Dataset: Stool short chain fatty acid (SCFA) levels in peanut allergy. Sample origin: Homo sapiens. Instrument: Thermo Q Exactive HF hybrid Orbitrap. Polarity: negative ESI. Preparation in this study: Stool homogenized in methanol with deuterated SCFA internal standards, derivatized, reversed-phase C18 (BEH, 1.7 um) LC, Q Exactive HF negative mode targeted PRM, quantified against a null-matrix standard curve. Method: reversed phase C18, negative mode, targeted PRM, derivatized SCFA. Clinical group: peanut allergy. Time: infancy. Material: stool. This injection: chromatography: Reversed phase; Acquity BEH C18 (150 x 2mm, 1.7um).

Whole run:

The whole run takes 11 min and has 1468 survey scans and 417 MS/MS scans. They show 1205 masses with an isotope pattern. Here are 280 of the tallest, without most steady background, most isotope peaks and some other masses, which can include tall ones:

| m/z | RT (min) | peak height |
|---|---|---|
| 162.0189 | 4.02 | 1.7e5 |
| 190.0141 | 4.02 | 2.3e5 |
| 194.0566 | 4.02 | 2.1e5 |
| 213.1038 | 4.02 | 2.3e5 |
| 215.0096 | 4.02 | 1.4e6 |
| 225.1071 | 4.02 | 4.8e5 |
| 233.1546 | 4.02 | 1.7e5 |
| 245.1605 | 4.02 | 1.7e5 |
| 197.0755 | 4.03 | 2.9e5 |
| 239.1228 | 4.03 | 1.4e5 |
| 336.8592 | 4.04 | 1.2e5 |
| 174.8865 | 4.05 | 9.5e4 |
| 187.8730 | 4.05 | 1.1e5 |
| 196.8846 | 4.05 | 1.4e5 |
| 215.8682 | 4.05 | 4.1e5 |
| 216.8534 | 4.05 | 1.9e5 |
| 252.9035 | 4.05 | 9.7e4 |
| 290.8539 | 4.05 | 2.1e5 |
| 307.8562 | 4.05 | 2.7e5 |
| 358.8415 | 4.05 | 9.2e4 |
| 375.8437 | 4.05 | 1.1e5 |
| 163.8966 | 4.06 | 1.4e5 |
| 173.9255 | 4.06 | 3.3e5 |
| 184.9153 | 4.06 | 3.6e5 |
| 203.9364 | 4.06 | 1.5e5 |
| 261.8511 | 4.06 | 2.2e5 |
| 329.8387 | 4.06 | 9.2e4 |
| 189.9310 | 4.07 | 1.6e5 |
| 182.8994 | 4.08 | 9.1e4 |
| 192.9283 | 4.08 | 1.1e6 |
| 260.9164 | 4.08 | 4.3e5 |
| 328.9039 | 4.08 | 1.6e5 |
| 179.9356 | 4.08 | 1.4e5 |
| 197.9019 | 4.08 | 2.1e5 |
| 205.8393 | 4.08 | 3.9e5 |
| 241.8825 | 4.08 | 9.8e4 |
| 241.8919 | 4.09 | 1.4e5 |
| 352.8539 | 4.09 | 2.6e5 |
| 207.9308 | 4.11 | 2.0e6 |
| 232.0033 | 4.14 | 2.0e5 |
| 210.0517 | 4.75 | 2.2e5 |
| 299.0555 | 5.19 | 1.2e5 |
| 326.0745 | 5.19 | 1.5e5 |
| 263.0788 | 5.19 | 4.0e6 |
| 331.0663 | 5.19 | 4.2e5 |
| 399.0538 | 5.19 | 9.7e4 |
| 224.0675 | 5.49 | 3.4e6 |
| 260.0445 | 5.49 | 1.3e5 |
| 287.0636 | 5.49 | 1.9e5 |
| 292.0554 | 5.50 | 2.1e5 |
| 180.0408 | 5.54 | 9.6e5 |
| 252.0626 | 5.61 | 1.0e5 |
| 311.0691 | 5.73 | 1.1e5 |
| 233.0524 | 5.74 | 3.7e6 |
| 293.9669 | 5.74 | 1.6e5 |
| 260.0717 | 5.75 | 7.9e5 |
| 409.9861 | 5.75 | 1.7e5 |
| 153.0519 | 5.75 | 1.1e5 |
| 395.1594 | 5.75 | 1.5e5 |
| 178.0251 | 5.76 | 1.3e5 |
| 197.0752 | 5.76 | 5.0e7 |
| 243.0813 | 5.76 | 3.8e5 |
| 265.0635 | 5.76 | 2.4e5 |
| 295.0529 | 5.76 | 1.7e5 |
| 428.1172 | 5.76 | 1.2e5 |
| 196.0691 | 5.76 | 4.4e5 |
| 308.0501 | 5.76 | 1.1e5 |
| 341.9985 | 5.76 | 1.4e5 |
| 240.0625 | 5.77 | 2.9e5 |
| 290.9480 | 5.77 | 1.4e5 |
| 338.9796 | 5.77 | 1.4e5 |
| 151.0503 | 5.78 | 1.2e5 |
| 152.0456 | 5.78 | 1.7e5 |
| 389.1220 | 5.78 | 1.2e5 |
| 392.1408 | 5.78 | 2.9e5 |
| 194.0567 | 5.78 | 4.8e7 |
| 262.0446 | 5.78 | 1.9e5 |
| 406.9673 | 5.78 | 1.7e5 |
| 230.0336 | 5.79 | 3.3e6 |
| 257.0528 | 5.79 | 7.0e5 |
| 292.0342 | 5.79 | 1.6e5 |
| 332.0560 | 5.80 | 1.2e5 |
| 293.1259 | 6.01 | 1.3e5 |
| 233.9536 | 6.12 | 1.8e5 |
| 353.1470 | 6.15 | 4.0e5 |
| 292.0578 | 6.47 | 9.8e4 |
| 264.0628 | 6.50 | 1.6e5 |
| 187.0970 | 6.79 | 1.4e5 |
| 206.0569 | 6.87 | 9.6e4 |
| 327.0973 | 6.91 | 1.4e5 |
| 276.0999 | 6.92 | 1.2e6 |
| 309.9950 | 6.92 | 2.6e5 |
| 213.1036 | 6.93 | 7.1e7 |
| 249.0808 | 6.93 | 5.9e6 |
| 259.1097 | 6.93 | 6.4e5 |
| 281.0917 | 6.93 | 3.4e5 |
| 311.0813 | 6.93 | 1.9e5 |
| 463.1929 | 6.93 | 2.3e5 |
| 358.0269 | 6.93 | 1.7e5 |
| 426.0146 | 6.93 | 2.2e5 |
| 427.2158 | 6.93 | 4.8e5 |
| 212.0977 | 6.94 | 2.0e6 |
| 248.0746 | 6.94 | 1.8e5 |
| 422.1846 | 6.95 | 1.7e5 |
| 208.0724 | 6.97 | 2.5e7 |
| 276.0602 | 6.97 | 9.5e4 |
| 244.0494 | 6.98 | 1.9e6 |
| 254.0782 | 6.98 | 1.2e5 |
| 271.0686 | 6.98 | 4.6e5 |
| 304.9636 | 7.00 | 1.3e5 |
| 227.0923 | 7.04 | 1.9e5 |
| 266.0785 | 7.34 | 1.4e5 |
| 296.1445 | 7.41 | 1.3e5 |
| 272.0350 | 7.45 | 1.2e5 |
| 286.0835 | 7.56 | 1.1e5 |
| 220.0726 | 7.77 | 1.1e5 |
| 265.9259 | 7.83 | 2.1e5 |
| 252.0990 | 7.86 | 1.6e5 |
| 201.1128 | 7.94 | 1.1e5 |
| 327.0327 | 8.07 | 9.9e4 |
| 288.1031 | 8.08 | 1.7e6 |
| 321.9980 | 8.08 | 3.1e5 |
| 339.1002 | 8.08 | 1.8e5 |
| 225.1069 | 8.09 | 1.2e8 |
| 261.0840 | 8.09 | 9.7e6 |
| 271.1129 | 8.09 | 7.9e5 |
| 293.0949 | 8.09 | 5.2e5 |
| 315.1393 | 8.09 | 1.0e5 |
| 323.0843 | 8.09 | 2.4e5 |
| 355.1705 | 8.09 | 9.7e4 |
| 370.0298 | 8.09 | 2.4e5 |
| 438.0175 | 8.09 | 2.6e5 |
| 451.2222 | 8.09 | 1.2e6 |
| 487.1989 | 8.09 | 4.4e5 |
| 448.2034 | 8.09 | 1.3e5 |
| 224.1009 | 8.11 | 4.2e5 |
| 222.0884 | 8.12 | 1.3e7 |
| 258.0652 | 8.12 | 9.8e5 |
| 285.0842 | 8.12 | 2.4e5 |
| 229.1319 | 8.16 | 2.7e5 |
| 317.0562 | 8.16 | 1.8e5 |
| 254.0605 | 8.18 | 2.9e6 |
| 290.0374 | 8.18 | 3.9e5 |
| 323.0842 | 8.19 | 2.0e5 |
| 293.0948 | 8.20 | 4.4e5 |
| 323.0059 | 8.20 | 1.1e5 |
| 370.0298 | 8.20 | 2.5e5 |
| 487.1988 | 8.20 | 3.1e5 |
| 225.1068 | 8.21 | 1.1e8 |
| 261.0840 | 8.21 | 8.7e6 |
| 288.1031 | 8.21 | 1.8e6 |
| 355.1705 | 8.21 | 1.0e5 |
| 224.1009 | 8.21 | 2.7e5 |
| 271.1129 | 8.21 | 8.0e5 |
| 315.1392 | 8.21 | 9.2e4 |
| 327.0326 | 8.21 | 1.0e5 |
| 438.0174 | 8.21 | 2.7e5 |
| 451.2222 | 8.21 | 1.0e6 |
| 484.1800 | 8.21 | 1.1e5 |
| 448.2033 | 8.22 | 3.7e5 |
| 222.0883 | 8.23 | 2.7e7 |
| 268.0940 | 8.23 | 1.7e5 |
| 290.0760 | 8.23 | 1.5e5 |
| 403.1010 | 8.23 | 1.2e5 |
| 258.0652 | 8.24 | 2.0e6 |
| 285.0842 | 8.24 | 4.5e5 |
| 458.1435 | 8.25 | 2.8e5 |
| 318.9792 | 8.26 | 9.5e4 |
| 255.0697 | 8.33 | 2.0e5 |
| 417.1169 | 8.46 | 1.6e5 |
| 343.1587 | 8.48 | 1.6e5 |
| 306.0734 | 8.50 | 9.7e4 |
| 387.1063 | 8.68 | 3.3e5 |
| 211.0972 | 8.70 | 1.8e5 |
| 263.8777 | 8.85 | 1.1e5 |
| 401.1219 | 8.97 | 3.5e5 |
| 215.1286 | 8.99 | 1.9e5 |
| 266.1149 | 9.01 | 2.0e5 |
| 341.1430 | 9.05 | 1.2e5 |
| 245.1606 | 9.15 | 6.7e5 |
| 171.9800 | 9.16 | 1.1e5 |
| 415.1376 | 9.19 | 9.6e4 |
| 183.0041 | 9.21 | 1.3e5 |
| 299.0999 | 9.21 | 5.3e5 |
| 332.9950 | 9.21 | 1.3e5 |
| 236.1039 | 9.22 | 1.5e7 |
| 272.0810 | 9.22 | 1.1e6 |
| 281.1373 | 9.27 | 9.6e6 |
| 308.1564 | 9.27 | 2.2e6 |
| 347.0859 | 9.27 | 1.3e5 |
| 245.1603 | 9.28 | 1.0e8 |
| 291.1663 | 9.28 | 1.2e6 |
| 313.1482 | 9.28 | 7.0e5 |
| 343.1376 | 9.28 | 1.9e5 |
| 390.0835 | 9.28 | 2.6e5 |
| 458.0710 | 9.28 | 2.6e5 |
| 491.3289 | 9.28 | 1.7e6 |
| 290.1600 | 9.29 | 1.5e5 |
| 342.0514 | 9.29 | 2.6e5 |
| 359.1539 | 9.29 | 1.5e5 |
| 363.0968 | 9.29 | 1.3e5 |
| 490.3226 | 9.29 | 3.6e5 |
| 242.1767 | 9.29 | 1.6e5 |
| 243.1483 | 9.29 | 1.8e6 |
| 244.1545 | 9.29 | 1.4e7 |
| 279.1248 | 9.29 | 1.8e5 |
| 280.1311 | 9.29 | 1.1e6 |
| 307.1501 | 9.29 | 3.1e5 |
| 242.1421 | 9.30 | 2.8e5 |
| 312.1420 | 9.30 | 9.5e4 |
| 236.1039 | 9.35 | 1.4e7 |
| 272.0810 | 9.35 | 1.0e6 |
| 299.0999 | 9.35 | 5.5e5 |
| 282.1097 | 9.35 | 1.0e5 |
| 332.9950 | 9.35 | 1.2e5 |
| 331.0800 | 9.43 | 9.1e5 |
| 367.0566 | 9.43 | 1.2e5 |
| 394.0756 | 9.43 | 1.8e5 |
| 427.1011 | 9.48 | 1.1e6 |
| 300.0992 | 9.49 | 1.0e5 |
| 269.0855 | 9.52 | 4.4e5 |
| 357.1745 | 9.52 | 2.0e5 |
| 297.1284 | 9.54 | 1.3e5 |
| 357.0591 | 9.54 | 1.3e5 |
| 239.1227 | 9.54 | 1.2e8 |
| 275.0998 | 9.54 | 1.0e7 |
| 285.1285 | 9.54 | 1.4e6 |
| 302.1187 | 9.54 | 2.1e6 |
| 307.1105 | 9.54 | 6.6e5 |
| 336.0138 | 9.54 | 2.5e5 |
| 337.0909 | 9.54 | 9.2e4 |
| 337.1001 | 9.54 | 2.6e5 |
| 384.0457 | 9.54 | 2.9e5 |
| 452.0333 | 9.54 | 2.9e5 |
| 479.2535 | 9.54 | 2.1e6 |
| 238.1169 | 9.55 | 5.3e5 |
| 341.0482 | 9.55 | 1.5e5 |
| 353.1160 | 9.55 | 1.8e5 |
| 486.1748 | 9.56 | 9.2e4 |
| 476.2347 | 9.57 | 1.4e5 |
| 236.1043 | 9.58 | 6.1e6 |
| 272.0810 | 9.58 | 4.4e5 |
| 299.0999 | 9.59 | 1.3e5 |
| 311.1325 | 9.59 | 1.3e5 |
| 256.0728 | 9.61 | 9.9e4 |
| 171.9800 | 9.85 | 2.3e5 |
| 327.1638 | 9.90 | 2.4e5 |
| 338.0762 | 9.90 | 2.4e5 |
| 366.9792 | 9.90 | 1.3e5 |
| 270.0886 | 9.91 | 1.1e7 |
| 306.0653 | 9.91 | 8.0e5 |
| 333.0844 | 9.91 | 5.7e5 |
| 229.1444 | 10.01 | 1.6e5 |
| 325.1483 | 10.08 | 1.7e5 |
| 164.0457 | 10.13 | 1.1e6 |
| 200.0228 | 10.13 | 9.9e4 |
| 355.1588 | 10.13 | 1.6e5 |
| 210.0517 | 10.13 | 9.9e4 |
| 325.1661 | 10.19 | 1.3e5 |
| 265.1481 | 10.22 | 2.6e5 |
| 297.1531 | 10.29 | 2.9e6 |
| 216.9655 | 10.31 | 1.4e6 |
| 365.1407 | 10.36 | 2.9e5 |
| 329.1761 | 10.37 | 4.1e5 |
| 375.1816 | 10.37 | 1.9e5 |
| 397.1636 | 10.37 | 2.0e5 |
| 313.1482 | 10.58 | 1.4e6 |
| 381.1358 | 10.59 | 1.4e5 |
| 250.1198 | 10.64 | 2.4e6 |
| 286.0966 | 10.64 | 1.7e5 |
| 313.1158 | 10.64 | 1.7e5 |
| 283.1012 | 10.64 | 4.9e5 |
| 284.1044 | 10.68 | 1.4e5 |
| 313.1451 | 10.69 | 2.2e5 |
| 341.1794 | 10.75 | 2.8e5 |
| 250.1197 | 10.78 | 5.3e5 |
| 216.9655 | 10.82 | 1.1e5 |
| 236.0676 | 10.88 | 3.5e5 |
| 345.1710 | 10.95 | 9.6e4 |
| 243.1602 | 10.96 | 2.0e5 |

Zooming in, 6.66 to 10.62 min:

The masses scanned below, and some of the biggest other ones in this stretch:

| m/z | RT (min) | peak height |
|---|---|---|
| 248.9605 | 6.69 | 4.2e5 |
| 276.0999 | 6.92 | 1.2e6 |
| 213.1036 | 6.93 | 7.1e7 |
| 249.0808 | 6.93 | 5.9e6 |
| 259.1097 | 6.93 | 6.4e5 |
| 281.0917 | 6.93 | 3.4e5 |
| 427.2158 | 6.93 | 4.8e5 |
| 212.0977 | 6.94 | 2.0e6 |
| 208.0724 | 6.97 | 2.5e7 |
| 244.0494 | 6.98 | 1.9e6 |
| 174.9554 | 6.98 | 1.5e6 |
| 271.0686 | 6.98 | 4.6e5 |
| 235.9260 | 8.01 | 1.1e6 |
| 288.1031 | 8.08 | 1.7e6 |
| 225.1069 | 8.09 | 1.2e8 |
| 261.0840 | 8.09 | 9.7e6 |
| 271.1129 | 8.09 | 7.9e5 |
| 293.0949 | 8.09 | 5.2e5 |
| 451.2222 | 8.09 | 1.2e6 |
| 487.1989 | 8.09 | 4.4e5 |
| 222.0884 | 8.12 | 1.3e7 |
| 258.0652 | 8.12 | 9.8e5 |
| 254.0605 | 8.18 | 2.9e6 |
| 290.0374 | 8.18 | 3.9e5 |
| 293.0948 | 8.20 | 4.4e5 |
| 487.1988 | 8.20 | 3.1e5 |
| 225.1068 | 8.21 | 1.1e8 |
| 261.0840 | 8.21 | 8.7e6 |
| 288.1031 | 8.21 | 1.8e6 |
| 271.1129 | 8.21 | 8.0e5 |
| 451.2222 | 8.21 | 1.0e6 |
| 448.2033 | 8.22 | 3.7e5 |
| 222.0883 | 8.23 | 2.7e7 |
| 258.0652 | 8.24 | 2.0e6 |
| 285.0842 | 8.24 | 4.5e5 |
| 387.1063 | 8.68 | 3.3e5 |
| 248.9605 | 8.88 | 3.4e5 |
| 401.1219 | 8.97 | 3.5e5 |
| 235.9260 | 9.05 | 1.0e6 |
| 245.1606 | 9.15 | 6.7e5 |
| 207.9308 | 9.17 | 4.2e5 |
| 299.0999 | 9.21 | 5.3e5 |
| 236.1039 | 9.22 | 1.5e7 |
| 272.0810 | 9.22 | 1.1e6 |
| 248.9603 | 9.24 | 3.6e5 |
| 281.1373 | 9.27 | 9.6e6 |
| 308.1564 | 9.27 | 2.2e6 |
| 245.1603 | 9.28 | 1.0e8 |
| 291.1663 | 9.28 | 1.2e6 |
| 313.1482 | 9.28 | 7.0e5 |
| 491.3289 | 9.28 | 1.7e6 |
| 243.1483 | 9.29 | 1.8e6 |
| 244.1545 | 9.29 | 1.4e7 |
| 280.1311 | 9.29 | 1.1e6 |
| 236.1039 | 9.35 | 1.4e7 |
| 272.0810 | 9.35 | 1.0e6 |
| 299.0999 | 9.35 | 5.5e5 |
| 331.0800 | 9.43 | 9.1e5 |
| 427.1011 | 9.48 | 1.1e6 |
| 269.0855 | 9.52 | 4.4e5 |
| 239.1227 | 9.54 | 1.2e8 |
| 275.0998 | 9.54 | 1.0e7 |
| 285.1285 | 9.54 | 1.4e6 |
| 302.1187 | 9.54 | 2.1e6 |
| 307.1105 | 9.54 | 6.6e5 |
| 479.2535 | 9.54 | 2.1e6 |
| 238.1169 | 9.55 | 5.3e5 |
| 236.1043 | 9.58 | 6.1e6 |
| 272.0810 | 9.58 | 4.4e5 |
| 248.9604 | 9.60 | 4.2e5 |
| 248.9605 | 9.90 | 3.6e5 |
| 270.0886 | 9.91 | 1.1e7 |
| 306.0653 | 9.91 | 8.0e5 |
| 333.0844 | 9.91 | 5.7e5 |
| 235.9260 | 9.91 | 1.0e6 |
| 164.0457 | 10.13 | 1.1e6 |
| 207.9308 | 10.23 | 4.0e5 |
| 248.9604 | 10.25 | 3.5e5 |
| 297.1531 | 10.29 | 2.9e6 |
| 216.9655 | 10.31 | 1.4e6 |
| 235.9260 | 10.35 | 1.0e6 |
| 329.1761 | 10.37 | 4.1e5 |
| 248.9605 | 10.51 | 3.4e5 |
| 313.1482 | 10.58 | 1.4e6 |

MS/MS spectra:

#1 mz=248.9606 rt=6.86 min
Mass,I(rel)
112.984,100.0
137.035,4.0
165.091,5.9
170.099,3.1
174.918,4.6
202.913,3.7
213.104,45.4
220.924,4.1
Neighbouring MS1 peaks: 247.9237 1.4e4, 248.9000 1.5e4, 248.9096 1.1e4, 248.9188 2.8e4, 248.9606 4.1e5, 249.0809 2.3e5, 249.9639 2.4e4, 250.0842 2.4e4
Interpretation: Likely inorganic or metal-containing ion.

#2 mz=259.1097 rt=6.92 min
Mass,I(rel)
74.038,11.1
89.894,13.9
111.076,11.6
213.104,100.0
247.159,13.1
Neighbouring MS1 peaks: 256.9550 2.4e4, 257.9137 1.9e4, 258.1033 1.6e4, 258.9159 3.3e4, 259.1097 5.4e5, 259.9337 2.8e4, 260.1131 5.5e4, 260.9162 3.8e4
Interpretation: Formula candidates: C12H20O4P-, score 0.30. Neutral losses: CH2O2 to 213.104.

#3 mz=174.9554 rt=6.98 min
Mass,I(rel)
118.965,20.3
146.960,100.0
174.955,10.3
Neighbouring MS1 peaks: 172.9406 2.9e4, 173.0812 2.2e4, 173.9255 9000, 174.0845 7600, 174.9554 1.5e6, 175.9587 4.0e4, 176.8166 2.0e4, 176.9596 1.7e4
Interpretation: Likely inorganic or metal-containing ion.

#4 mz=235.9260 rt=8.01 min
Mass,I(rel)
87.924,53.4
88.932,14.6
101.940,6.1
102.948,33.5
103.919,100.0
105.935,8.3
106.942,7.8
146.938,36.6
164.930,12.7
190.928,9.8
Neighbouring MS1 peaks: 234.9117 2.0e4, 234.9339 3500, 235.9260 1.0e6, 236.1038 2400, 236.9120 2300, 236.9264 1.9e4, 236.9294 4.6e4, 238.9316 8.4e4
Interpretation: Likely inorganic or metal-containing ion.

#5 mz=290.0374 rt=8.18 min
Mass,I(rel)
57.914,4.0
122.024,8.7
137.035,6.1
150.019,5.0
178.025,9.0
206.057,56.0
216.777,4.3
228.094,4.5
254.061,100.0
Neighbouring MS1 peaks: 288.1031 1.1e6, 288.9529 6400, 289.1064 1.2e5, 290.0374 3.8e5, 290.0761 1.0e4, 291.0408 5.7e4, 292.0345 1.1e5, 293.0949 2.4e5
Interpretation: Ion formula probably C10H13ClN3O3S-. This ion alone may not settle the call.

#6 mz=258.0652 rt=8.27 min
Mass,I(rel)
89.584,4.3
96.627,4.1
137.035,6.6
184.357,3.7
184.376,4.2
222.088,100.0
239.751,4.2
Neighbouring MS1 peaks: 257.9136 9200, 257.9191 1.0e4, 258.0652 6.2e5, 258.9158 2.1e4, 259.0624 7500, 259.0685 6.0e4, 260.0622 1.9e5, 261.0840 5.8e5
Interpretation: C10H13ClN3O3-; most likely C10H13N3O3 as [M+Cl]-. No structure assigned. This ion alone may not settle the call.
Fragment ions: m/z 137.035 C6H5N2O2-; m/z 222.088 C10H12N3O3- loss of HCl

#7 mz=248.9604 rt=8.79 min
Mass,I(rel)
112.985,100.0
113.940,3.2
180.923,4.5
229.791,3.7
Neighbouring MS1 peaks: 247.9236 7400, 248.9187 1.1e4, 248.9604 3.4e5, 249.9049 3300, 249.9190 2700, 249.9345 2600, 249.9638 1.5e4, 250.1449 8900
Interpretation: Likely salt cluster ion: C4H4O8Na3-. This scan alone may not settle the call.

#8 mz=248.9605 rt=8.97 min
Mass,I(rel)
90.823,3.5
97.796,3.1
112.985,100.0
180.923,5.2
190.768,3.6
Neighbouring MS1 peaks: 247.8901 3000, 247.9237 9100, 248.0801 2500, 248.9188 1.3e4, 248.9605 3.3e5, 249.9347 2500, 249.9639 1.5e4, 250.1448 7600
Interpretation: Likely salt cluster ion: C4H4O8Na3-. This scan alone may not settle the call.

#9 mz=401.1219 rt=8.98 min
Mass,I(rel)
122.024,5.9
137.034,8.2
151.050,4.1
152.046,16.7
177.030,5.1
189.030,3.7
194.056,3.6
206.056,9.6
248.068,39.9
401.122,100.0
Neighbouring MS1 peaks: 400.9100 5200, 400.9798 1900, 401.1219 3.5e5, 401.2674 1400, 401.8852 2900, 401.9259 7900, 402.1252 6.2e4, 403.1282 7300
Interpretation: Ion formula probably C17H17N6O6-.
Fragment ions: m/z 122.024 C6H4NO2-; m/z 137.034 C6H5N2O2-; m/z 152.046 C6H6N3O2-; m/z 177.030 C8H5N2O3-; m/z 189.030 C9H5N2O3-; m/z 194.056 C8H8N3O3-; m/z 206.056 C9H8N3O3-; m/z 248.068 C11H10N3O4-; m/z 401.122 C17H17N6O6- precursor

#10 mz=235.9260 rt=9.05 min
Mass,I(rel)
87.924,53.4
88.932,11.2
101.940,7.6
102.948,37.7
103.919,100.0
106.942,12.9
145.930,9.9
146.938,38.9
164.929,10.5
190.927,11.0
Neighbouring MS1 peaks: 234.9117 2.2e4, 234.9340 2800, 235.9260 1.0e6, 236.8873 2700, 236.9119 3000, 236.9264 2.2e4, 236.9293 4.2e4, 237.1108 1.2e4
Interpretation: Likely inorganic or metal-containing ion.

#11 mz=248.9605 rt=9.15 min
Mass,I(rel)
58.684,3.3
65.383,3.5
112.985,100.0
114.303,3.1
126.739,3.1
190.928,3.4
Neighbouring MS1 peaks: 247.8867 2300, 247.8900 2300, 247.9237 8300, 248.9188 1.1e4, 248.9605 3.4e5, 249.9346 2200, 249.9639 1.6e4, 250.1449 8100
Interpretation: Likely salt cluster ion: C4H4O8Na3-. This scan alone may not settle the call.

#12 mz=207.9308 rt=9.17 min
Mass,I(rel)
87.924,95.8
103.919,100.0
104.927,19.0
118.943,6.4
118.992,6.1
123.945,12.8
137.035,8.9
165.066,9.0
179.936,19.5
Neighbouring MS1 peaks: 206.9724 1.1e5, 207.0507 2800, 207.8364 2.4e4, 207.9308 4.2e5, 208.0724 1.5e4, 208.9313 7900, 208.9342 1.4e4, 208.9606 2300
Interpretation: Likely inorganic or metal-containing ion.

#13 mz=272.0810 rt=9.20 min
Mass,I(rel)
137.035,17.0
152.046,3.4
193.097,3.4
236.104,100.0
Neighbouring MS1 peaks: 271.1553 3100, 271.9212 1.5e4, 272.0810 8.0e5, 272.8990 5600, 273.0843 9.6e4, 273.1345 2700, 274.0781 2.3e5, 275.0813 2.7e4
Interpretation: C11H15ClN3O3-; most likely C11H15N3O3 as [M+Cl]-. No structure assigned. This ion alone may not settle the call.
Fragment ions: m/z 137.035 C6H5N2O2-; m/z 236.104 C11H14N3O3- loss of HCl

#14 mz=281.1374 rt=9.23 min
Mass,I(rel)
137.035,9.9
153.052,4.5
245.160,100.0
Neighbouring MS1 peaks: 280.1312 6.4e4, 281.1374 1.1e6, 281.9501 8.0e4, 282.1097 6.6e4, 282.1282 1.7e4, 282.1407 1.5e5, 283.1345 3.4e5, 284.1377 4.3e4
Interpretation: Neutral losses: HCl to 245.160.

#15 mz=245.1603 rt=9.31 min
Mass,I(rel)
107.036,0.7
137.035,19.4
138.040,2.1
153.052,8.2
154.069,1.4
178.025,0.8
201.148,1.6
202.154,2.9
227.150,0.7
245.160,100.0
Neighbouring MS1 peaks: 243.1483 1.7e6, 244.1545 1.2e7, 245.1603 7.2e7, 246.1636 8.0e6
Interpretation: Neutral losses: HNCO to 202.154.

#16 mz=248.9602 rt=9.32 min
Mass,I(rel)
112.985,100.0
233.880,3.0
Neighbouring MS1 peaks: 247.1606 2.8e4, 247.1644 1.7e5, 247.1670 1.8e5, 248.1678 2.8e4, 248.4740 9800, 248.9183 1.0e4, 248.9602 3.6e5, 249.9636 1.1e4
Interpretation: Likely inorganic or metal-containing ion.

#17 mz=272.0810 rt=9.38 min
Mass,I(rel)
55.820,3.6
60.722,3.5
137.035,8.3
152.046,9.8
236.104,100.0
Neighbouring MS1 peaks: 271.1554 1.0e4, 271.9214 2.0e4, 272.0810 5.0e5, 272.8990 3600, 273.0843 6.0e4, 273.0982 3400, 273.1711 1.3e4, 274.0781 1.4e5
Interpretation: C11H15ClN3O3-; most likely C11H15N3O3 as [M+Cl]-. No structure assigned. This ion alone may not settle the call.
Fragment ions: m/z 137.035 C6H5N2O2-; m/z 152.046 C6H6N3O2-; m/z 236.104 C11H14N3O3- loss of HCl

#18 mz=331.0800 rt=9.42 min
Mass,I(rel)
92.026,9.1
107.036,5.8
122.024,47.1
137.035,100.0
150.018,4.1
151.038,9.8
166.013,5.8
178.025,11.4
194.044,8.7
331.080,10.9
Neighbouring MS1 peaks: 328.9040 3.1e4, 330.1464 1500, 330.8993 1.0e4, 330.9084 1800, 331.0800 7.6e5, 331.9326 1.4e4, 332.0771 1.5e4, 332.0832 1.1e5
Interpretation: Likely 1,3-bis(4-nitroanilino)urea, O=C(NNc1ccc([N+](=O)[O-])cc1)NNc1ccc([N+](=O)[O-])cc1 (C13H12N6O5, [M-H]-).
Chance of each structure for C13H12N6O5 [M-H]-: 0.72 1,3-bis(4-nitroanilino)urea, O=C(NNc1ccc([N+](=O)[O-])cc1)NNc1ccc([N+](=O)[O-])cc1; 0.28 not listed
Fragment ions: m/z 92.026 C4H2N3-; m/z 107.036 C4H3N4-; m/z 122.024 C6H4NO2- from *c1ccc([N+](=O)[O-])cc1; m/z 137.035 C6H5N2O2- from *Nc1ccc([N+](=O)[O-])cc1; m/z 150.018 C7H4NO3-; m/z 166.013 C7H4NO4-; m/z 178.025 C7H4N3O3- from *C(=O)NNc1ccc([N+](=O)[O-])cc1; m/z 331.080 C13H11N6O5- precursor

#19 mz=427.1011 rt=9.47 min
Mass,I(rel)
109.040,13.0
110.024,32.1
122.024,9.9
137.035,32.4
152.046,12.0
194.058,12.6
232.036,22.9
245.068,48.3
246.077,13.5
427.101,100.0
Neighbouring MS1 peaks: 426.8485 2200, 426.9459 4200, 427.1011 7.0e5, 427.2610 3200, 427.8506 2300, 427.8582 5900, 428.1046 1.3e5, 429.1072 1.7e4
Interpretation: No confident match or formula.

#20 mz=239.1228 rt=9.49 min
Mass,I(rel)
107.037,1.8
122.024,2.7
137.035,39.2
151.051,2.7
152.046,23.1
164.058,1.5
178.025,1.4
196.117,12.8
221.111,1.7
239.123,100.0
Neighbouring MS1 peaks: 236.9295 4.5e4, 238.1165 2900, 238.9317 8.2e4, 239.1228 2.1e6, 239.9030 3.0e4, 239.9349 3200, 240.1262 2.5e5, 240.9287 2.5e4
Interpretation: Neutral losses: HNCO to 196.117.

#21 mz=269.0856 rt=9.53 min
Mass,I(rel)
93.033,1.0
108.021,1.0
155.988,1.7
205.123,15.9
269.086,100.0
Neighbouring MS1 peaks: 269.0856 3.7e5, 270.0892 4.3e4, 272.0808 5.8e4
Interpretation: Likely 4-heptanoylbenzenesulfonic acid, CCCCCCC(=O)c1ccc(S(=O)(=O)O)cc1 (C13H18O4S, [M-H]-).
Chance of each structure for C13H18O4S [M-H]-: 0.79 4-heptanoylbenzenesulfonic acid, CCCCCCC(=O)c1ccc(S(=O)(=O)O)cc1; 0.21 not listed
Fragment ions: m/z 155.988 C6H4O3S-•; m/z 205.123 C13H17O2- loss of O2S; m/z 269.086 C13H17O4S- precursor

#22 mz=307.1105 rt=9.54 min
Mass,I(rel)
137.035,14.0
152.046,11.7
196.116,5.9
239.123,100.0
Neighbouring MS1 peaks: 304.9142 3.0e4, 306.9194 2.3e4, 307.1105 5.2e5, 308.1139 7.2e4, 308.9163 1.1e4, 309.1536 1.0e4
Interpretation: No annotation.

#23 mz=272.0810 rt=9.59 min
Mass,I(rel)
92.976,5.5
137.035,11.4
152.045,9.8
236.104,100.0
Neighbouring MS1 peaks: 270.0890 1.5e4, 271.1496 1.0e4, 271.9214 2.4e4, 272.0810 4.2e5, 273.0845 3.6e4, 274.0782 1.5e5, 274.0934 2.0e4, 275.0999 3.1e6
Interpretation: C11H15ClN3O3-; most likely C11H16ClN3O3 as [M-H]-. No structure assigned. This scan alone may not settle the call.
Fragment ions: m/z 137.035 C6H5N2O2-; m/z 152.045 C6H6N3O2-; m/z 236.104 C11H14N3O3- loss of HCl

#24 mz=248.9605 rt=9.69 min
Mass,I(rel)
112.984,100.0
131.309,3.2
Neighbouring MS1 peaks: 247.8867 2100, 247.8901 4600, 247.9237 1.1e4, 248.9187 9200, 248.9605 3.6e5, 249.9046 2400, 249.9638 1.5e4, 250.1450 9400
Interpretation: Likely salt cluster ion: C4H4O8Na3-. This scan alone may not settle the call.

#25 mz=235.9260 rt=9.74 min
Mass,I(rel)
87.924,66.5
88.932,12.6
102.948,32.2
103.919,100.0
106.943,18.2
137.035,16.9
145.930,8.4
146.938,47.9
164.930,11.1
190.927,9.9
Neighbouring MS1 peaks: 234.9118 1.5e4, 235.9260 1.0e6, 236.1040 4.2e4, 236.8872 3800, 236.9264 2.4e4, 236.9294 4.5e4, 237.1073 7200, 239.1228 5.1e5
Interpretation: Likely inorganic or metal-containing ion.

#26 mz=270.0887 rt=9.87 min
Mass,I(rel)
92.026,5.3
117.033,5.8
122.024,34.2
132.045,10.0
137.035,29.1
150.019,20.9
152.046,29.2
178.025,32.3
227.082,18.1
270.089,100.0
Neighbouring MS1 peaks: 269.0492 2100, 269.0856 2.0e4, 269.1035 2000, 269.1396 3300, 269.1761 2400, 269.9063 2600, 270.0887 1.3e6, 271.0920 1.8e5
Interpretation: Likely N'-(4-nitrophenyl)-2-phenylacetohydrazide, O=C(Cc1ccccc1)NNc1ccc([N+](=O)[O-])cc1 (C14H13N3O3, [M-H]-).
Chance of each structure for C14H13N3O3 [M-H]-: 0.74 N'-(4-nitrophenyl)-2-phenylacetohydrazide, O=C(Cc1ccccc1)NNc1ccc([N+](=O)[O-])cc1; 0.26 not listed
Fragment ions: m/z 92.026 C4H2N3-; m/z 117.033 C8H5O- from *C(=O)Cc1ccccc1; m/z 122.024 C6H4NO2- from *c1ccc([N+](=O)[O-])cc1; m/z 132.045 C8H6NO- from *NC(=O)Cc1ccccc1; m/z 137.035 C6H5N2O2- from *Nc1ccc([N+](=O)[O-])cc1; m/z 150.019 C7H4NO3-; m/z 152.046 C6H6N3O2- from *NNc1ccc([N+](=O)[O-])cc1; m/z 178.025 C7H4N3O3- from *C(=O)NNc1ccc([N+](=O)[O-])cc1; m/z 227.082 C13H11N2O2- loss of HNCO; m/z 270.089 C14H12N3O3- precursor

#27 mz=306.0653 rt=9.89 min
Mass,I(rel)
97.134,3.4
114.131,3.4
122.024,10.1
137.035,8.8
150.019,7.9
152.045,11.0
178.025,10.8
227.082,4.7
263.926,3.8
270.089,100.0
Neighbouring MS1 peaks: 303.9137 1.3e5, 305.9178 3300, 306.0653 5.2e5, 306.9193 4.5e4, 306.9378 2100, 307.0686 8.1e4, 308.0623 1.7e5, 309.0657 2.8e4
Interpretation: Comes out with scan 26, and the two masses fit one molecule, C14H13N3O3, as [M-H]- there and [M+Cl]- here. So this ion is probably C14H13ClN3O3-.

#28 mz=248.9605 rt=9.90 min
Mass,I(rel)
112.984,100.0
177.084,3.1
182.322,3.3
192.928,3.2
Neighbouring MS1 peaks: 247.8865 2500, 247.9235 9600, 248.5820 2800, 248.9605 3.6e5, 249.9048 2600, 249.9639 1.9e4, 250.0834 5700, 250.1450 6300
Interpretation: Likely salt cluster ion: C4H4O8Na3-. This scan alone may not settle the call.

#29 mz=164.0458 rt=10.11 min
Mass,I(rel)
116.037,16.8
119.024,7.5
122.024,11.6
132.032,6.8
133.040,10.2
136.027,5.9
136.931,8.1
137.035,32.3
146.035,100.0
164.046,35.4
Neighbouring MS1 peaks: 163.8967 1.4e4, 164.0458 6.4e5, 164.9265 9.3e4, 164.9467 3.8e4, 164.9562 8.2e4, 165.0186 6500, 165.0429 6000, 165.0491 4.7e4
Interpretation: Ion formula probably C7H6N3O2-.
Fragment ions: m/z 122.024 C6H4NO2- loss of CH2N2; m/z 137.035 C6H5N2O2- loss of HCN; m/z 146.035 C7H4N3O- loss of H2O; m/z 164.046 C7H6N3O2- precursor

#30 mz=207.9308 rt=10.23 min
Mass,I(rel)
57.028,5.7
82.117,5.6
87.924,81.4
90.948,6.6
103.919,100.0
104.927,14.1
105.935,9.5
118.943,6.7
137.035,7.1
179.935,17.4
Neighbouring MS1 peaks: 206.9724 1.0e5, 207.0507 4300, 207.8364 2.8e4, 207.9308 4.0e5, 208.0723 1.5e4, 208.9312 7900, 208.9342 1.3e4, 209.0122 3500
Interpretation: Likely inorganic or metal-containing ion.

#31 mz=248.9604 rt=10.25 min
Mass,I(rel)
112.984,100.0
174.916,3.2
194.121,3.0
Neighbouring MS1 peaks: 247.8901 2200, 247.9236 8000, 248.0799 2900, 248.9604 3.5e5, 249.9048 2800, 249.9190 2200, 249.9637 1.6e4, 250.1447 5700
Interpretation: Likely inorganic or metal-containing ion. This scan alone may not settle the call.

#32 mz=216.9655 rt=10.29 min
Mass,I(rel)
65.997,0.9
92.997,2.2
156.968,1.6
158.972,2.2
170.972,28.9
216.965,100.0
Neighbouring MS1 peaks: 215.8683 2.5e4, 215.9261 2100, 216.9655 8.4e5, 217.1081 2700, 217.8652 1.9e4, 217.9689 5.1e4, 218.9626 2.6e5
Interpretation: C6H2ClN2O5-; most likely C6H3ClN2O5 as [M-H]-. No structure assigned.

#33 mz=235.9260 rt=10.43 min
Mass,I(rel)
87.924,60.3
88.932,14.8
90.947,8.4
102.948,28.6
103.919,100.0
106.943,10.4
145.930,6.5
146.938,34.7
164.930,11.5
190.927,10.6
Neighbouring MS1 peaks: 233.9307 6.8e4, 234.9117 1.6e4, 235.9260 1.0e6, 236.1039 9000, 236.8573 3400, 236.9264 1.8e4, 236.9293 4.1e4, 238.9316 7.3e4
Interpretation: Likely inorganic or metal-containing ion.

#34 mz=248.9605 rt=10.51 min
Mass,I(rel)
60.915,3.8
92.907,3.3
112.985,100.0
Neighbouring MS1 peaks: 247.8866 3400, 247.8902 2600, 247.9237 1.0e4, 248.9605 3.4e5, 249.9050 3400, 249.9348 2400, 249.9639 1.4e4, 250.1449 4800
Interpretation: Likely inorganic or metal-containing ion.

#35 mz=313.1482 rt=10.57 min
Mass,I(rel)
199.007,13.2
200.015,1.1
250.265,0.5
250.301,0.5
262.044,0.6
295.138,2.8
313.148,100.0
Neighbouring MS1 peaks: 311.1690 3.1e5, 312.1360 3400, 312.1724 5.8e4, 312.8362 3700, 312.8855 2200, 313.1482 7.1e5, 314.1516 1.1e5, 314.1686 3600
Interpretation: Ion formula probably C16H25O4S-.
Fragment ions: m/z 199.007 C8H7O4S-; m/z 313.148 C16H25O4S- precursor

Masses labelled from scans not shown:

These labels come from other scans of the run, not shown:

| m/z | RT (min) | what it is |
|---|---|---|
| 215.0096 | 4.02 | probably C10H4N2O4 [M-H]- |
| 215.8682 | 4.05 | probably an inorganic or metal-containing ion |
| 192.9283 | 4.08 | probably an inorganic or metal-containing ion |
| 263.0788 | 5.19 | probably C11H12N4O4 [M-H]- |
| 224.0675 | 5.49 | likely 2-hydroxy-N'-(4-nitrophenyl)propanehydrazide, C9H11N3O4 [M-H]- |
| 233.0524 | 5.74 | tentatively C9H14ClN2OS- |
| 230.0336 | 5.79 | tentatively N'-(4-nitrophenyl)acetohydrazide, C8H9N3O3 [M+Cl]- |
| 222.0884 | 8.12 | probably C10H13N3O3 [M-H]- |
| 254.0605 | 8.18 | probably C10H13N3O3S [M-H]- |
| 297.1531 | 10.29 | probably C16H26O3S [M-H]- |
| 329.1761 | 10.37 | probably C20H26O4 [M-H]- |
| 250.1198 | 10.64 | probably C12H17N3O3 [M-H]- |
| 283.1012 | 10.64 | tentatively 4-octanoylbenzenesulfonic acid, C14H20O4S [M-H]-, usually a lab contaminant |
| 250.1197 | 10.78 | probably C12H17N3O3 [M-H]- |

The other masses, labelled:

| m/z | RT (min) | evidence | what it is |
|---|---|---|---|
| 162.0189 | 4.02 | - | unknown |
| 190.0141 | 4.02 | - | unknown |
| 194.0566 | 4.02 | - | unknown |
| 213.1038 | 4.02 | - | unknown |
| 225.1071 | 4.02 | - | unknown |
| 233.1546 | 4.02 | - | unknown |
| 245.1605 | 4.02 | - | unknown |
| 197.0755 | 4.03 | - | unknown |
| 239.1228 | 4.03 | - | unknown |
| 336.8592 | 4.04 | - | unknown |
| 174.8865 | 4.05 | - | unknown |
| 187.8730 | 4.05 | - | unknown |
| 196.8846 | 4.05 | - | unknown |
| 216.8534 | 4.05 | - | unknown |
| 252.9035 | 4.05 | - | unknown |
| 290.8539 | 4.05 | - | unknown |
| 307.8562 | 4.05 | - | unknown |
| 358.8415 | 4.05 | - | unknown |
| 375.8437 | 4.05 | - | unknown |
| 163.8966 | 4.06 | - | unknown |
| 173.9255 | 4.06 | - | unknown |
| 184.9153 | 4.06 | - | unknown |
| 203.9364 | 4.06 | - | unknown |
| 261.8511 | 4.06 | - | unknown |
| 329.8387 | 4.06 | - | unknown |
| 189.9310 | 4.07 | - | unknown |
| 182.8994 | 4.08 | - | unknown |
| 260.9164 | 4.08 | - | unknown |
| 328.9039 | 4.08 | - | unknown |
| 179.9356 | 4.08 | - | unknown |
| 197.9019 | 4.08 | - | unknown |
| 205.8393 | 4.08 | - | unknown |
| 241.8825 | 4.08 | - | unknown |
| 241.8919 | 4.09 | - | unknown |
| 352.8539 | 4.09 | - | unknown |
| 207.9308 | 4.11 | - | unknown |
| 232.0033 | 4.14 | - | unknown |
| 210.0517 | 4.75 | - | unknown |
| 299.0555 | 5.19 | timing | probably [M+Cl]- of the molecule that gives 263.0788 (C11H12N4O4) |
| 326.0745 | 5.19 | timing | probably [M+NO3]- of the molecule that gives 263.0788 (C11H12N4O4) |
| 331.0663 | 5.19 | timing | probably [M-H+HCOONa]- of the molecule that gives 263.0788 (C11H12N4O4) |
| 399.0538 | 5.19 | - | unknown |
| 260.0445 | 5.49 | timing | probably [M+Cl]- of the molecule that gives 224.0675 (likely 2-hydroxy-N'-(4-nitrophenyl)propanehydrazide) |
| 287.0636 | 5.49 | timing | probably [M+NO3]- of the molecule that gives 224.0675 (likely 2-hydroxy-N'-(4-nitrophenyl)propanehydrazide) |
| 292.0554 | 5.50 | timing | probably [M-H+HCOONa]- of the molecule that gives 224.0675 (likely 2-hydroxy-N'-(4-nitrophenyl)propanehydrazide) |
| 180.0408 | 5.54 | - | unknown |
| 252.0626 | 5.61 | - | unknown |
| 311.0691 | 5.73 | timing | probably [M+CF3COO]- of the molecule that gives 233.0524 (tentatively C9H14N2OS) |
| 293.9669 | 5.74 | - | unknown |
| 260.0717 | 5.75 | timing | probably [M+NO3]- of the molecule that gives 233.0524 (tentatively C9H14N2OS) |
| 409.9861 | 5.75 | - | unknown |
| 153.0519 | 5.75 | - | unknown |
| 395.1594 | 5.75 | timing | probably [2M-H]- of the molecule that gives 233.0524 (tentatively C9H14N2OS) |
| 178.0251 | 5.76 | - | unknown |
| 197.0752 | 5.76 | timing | probably [M-H]- of the molecule that gives 233.0524 (tentatively C9H14N2OS) |
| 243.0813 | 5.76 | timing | probably [M+HCOO]- of the molecule that gives 233.0524 (tentatively C9H14N2OS) |
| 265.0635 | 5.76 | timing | probably [M-H+HCOONa]- of the molecule that gives 233.0524 (tentatively C9H14N2OS) |
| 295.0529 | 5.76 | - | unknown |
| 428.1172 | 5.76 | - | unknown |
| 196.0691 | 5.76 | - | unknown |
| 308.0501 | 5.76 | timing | probably [M+CF3COO]- of the molecule that gives 230.0336 (tentatively N'-(4-nitrophenyl)acetohydrazide) |
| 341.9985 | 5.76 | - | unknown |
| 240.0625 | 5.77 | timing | probably [M+HCOO]- of the molecule that gives 230.0336 (tentatively N'-(4-nitrophenyl)acetohydrazide) |
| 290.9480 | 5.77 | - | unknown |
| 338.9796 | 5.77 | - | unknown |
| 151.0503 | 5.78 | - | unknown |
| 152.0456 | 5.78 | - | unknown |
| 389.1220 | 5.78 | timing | probably [2M-H]- of the molecule that gives 230.0336 (tentatively N'-(4-nitrophenyl)acetohydrazide) |
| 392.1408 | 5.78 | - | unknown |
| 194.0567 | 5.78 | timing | probably [M-H]- of the molecule that gives 230.0336 (tentatively N'-(4-nitrophenyl)acetohydrazide) |
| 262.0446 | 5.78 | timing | probably [M-H+HCOONa]- of the molecule that gives 230.0336 (tentatively N'-(4-nitrophenyl)acetohydrazide) |
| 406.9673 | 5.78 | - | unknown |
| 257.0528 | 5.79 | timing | probably [M+NO3]- of the molecule that gives 230.0336 (tentatively N'-(4-nitrophenyl)acetohydrazide) |
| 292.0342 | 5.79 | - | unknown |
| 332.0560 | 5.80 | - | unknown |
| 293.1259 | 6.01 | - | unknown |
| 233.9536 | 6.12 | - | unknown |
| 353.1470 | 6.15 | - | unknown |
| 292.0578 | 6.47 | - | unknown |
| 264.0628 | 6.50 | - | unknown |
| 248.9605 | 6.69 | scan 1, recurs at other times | probably an inorganic or metal-containing ion (perhaps background, or a peak's tail) |
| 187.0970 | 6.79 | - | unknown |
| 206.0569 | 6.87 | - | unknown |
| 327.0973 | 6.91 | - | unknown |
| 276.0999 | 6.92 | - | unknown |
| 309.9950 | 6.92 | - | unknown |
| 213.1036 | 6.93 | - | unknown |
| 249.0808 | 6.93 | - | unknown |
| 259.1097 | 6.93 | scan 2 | unknown |
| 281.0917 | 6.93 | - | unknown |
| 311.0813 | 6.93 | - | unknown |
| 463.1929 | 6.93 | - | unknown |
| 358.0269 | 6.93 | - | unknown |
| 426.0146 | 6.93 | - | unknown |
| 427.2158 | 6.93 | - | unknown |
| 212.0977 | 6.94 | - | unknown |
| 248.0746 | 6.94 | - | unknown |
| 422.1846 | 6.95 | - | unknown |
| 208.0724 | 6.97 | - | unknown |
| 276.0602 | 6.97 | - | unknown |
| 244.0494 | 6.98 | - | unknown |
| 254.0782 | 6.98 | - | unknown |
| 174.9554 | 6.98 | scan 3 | probably an inorganic or metal-containing ion |
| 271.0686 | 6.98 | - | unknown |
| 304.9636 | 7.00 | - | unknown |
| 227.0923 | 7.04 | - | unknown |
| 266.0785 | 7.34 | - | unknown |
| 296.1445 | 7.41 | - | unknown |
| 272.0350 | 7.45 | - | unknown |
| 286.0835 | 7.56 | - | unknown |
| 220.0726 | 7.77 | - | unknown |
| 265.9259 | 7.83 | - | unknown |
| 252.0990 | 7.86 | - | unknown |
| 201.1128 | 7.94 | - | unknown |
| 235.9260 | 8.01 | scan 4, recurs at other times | probably an inorganic or metal-containing ion (perhaps background, or a peak's tail) |
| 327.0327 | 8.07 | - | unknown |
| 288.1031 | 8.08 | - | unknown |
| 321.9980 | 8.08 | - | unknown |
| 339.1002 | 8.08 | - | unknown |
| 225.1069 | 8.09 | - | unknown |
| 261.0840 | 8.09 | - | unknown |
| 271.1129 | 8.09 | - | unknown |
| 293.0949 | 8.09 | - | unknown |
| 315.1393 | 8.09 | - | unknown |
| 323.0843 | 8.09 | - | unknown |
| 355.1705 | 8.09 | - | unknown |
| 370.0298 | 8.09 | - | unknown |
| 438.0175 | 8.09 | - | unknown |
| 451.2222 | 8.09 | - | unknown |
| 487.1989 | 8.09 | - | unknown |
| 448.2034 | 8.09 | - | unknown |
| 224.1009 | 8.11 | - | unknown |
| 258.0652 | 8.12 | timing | probably [M+Cl]- of the molecule that gives 222.0884 (C10H13N3O3) |
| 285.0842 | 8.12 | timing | probably [M+NO3]- of the molecule that gives 222.0884 (C10H13N3O3) |
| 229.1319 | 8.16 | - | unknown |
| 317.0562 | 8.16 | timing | probably [M+NO3]- of the molecule that gives 254.0605 (C10H13N3O3S) |
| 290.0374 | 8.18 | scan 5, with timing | probably [M+Cl]- of the molecule that gives 254.0605 (C10H13N3O3S) |
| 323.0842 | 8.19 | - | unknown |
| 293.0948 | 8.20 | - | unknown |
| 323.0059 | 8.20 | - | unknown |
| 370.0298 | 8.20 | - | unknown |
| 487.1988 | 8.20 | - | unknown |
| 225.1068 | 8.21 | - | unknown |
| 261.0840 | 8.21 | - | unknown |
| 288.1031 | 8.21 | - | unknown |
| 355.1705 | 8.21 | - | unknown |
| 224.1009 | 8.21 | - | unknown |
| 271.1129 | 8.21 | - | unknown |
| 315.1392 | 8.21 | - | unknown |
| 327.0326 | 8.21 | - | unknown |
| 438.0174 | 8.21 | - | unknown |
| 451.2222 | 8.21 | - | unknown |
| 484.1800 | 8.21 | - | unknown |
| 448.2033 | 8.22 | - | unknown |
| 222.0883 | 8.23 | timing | probably [M-H]- of the molecule that gives 258.0652 (C10H13N3O3) |
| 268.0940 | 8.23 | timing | probably [M+HCOO]- of the molecule that gives 258.0652 (C10H13N3O3) |
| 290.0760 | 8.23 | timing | probably [M-H+HCOONa]- of the molecule that gives 258.0652 (C10H13N3O3) |
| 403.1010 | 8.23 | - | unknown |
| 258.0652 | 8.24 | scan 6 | probably C10H13N3O3 [M+Cl]- |
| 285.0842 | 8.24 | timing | probably [M+NO3]- of the molecule that gives 258.0652 (C10H13N3O3) |
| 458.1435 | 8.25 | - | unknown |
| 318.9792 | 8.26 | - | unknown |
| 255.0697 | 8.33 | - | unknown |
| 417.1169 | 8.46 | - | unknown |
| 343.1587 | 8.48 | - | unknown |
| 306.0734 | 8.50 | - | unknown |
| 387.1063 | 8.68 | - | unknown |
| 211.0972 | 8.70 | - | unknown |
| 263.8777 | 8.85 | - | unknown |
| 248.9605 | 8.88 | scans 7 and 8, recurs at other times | probably a salt cluster ion (perhaps background, or a peak's tail) |
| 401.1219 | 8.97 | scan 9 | tentatively C17H17N6O6- |
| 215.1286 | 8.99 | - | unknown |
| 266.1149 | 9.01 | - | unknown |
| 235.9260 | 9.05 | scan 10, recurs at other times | probably an inorganic or metal-containing ion (perhaps background, or a peak's tail) |
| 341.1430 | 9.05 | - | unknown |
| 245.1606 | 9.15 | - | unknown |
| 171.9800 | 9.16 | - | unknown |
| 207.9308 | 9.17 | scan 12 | probably an inorganic or metal-containing ion |
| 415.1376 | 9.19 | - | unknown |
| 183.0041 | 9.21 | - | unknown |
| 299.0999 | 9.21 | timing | probably [M+NO3]- of the molecule that gives 272.0810 (C11H15N3O3) |
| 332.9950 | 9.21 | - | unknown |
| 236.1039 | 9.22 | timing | probably [M-H]- of the molecule that gives 272.0810 (C11H15N3O3) |
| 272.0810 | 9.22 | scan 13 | probably C11H15N3O3 [M+Cl]- |
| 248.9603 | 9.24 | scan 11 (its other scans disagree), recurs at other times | probably a salt cluster ion (perhaps background, or a peak's tail) |
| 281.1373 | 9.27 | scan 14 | unknown |
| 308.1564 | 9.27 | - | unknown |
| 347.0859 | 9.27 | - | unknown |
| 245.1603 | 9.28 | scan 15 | unknown |
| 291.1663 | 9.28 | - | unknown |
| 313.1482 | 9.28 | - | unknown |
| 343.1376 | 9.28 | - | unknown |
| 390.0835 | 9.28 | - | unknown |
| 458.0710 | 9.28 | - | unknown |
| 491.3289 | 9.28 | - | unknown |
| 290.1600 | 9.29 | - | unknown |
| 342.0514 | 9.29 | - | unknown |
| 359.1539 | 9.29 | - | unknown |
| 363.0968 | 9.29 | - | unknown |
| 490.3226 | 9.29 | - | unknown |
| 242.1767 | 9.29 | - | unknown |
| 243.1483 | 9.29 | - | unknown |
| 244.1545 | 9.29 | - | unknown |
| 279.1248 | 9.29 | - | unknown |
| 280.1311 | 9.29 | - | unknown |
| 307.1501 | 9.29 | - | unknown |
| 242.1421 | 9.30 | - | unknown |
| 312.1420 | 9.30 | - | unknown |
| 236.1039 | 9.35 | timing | probably [M-H]- of the molecule that gives 272.0810 (C11H15N3O3) |
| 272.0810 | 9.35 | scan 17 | probably C11H15N3O3 [M+Cl]- |
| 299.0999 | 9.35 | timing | probably [M+NO3]- of the molecule that gives 272.0810 (C11H15N3O3) |
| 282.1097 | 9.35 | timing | probably [M+HCOO]- of the molecule that gives 272.0810 (C11H15N3O3) |
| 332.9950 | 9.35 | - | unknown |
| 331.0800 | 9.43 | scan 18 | likely 1,3-bis(4-nitroanilino)urea, C13H12N6O5 [M-H]- |
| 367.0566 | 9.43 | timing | probably [M+Cl]- of the molecule that gives 331.0800 (likely 1,3-bis(4-nitroanilino)urea) |
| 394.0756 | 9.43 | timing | probably [M+NO3]- of the molecule that gives 331.0800 (likely 1,3-bis(4-nitroanilino)urea) |
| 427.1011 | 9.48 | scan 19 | unknown |
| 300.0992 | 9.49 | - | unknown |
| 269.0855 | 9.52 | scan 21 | likely 4-heptanoylbenzenesulfonic acid, C13H18O4S [M-H]- |
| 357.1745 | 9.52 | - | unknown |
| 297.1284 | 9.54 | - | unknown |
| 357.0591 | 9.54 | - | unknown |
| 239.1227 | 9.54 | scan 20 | unknown |
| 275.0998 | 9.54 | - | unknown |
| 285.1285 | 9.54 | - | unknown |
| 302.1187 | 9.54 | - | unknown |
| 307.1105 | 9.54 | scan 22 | unknown |
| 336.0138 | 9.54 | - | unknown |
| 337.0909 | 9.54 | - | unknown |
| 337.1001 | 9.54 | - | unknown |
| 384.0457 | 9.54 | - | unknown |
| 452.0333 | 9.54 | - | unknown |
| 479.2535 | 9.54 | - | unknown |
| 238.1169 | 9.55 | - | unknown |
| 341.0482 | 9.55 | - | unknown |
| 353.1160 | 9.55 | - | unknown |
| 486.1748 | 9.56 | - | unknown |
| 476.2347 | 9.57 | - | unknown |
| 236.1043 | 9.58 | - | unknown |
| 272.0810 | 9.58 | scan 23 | probably C11H16ClN3O3 [M-H]- |
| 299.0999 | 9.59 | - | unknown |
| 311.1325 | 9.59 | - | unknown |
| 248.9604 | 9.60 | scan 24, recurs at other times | probably a salt cluster ion (perhaps background, or a peak's tail) |
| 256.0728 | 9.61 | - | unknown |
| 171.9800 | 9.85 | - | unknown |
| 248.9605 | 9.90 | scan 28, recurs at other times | probably a salt cluster ion (perhaps background, or a peak's tail) |
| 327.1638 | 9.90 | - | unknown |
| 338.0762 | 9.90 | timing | probably [M-H+HCOONa]- of the molecule that gives 270.0886 (likely N'-(4-nitrophenyl)-2-phenylacetohydrazide) |
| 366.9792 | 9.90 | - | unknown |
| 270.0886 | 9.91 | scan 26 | likely N'-(4-nitrophenyl)-2-phenylacetohydrazide, C14H13N3O3 [M-H]- |
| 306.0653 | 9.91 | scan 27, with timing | probably [M+Cl]- of the molecule that gives 270.0886 (likely N'-(4-nitrophenyl)-2-phenylacetohydrazide) |
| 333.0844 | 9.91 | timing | probably [M+NO3]- of the molecule that gives 270.0886 (likely N'-(4-nitrophenyl)-2-phenylacetohydrazide) |
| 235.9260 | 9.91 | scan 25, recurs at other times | probably an inorganic or metal-containing ion (perhaps background, or a peak's tail) |
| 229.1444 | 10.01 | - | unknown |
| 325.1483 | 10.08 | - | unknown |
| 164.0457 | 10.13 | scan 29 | tentatively C7H6N3O2-, which with 210.0517 and 200.0228 fits [M-H]- of C7H7N3O2 |
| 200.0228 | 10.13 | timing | probably [M+Cl]- of the molecule that gives 164.0457 (tentatively C7H7N3O2) |
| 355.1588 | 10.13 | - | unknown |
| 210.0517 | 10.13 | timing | probably [M+HCOO]- of the molecule that gives 164.0457 (tentatively C7H7N3O2) |
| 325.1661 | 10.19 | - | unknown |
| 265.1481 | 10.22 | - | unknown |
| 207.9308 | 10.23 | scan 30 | probably an inorganic or metal-containing ion |
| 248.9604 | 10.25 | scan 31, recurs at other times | probably an inorganic or metal-containing ion (perhaps background, or a peak's tail) |
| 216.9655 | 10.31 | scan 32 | probably C6H3ClN2O5 [M-H]- |
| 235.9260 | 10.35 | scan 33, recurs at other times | probably an inorganic or metal-containing ion (perhaps background, or a peak's tail) |
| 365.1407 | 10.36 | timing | probably [M-H+HCOONa]- of the molecule that gives 297.1531 (C16H26O3S) |
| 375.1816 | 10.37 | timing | probably [M+HCOO]- of the molecule that gives 329.1761 (C20H26O4) |
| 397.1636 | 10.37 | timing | probably [M-H+HCOONa]- of the molecule that gives 329.1761 (C20H26O4) |
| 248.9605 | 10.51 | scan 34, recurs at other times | probably an inorganic or metal-containing ion (perhaps background, or a peak's tail) |
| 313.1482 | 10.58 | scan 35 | tentatively C16H25O4S- |
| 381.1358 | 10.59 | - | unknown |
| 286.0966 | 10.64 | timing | probably [M+Cl]- of the molecule that gives 250.1198 (C12H17N3O3) |
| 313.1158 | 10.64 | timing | probably [M+NO3]- of the molecule that gives 250.1198 (C12H17N3O3) |
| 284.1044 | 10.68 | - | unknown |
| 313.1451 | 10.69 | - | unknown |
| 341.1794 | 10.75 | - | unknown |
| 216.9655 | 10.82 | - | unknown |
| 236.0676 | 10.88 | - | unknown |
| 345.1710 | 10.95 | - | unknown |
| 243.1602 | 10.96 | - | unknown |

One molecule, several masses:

- At 5.19 min, 4 masses probably come from one molecule, C11H12N4O4: 263.0788 [M-H]-, 299.0555 [M+Cl]-, 326.0745 [M+NO3]- and 331.0663 [M-H+HCOONa]-.
- At 5.49 min, 4 masses probably come from one molecule, likely 2-hydroxy-N'-(4-nitrophenyl)propanehydrazide (C9H11N3O4): 224.0675 [M-H]-, 260.0445 [M+Cl]-, 287.0636 [M+NO3]- and 292.0554 [M-H+HCOONa]-.
- At 5.74 min, 7 masses probably come from one molecule, C9H14N2OS: 233.0524 [M+Cl]-, 197.0752 [M-H]-, 243.0813 [M+HCOO]-, 260.0717 [M+NO3]-, 265.0635 [M-H+HCOONa]-, 311.0691 [M+CF3COO]- and 395.1594 [2M-H]-.
- At 5.79 min, 7 masses probably come from one molecule, tentatively N'-(4-nitrophenyl)acetohydrazide (C8H9N3O3): 230.0336 [M+Cl]-, 194.0567 [M-H]-, 240.0625 [M+HCOO]-, 257.0528 [M+NO3]-, 262.0446 [M-H+HCOONa]-, 308.0501 [M+CF3COO]- and 389.1220 [2M-H]-.
- At 8.12 min, 3 masses probably come from one molecule, C10H13N3O3: 222.0884 [M-H]-, 258.0652 [M+Cl]- and 285.0842 [M+NO3]-.
- At 8.18 min, 3 masses probably come from one molecule, C10H13N3O3S: 254.0605 [M-H]-, 290.0374 [M+Cl]- and 317.0562 [M+NO3]-.
- At 8.24 min, 5 masses probably come from one molecule, C10H13N3O3: 258.0652 [M+Cl]-, 222.0883 [M-H]-, 268.0940 [M+HCOO]-, 285.0842 [M+NO3]- and 290.0760 [M-H+HCOONa]-.
- At 9.22 min, 3 masses probably come from one molecule, C11H15N3O3: 272.0810 [M+Cl]-, 236.1039 [M-H]- and 299.0999 [M+NO3]-.
- At 9.35 min, 4 masses probably come from one molecule, C11H15N3O3: 272.0810 [M+Cl]-, 236.1039 [M-H]-, 282.1097 [M+HCOO]- and 299.0999 [M+NO3]-.
- At 9.43 min, 3 masses probably come from one molecule, likely 1,3-bis(4-nitroanilino)urea (C13H12N6O5): 331.0800 [M-H]-, 367.0566 [M+Cl]- and 394.0756 [M+NO3]-.
- At 9.91 min, 4 masses probably come from one molecule, likely N'-(4-nitrophenyl)-2-phenylacetohydrazide (C14H13N3O3): 270.0886 [M-H]-, 306.0653 [M+Cl]-, 333.0844 [M+NO3]- and 338.0762 [M-H+HCOONa]-.
- At 10.13 min, 3 masses probably come from one molecule, C7H7N3O2: 164.0457 [M-H]-, 210.0517 [M+HCOO]- and 200.0228 [M+Cl]-.
- At 10.29 min, 2 masses probably come from one molecule, C16H26O3S: 297.1531 [M-H]- and 365.1407 [M-H+HCOONa]-.
- At 10.37 min, 3 masses probably come from one molecule, C20H26O4: 329.1761 [M-H]-, 375.1816 [M+HCOO]- and 397.1636 [M-H+HCOONa]-.
- At 10.64 min, 3 masses probably come from one molecule, C12H17N3O3: 250.1198 [M-H]-, 286.0966 [M+Cl]- and 313.1158 [M+NO3]-.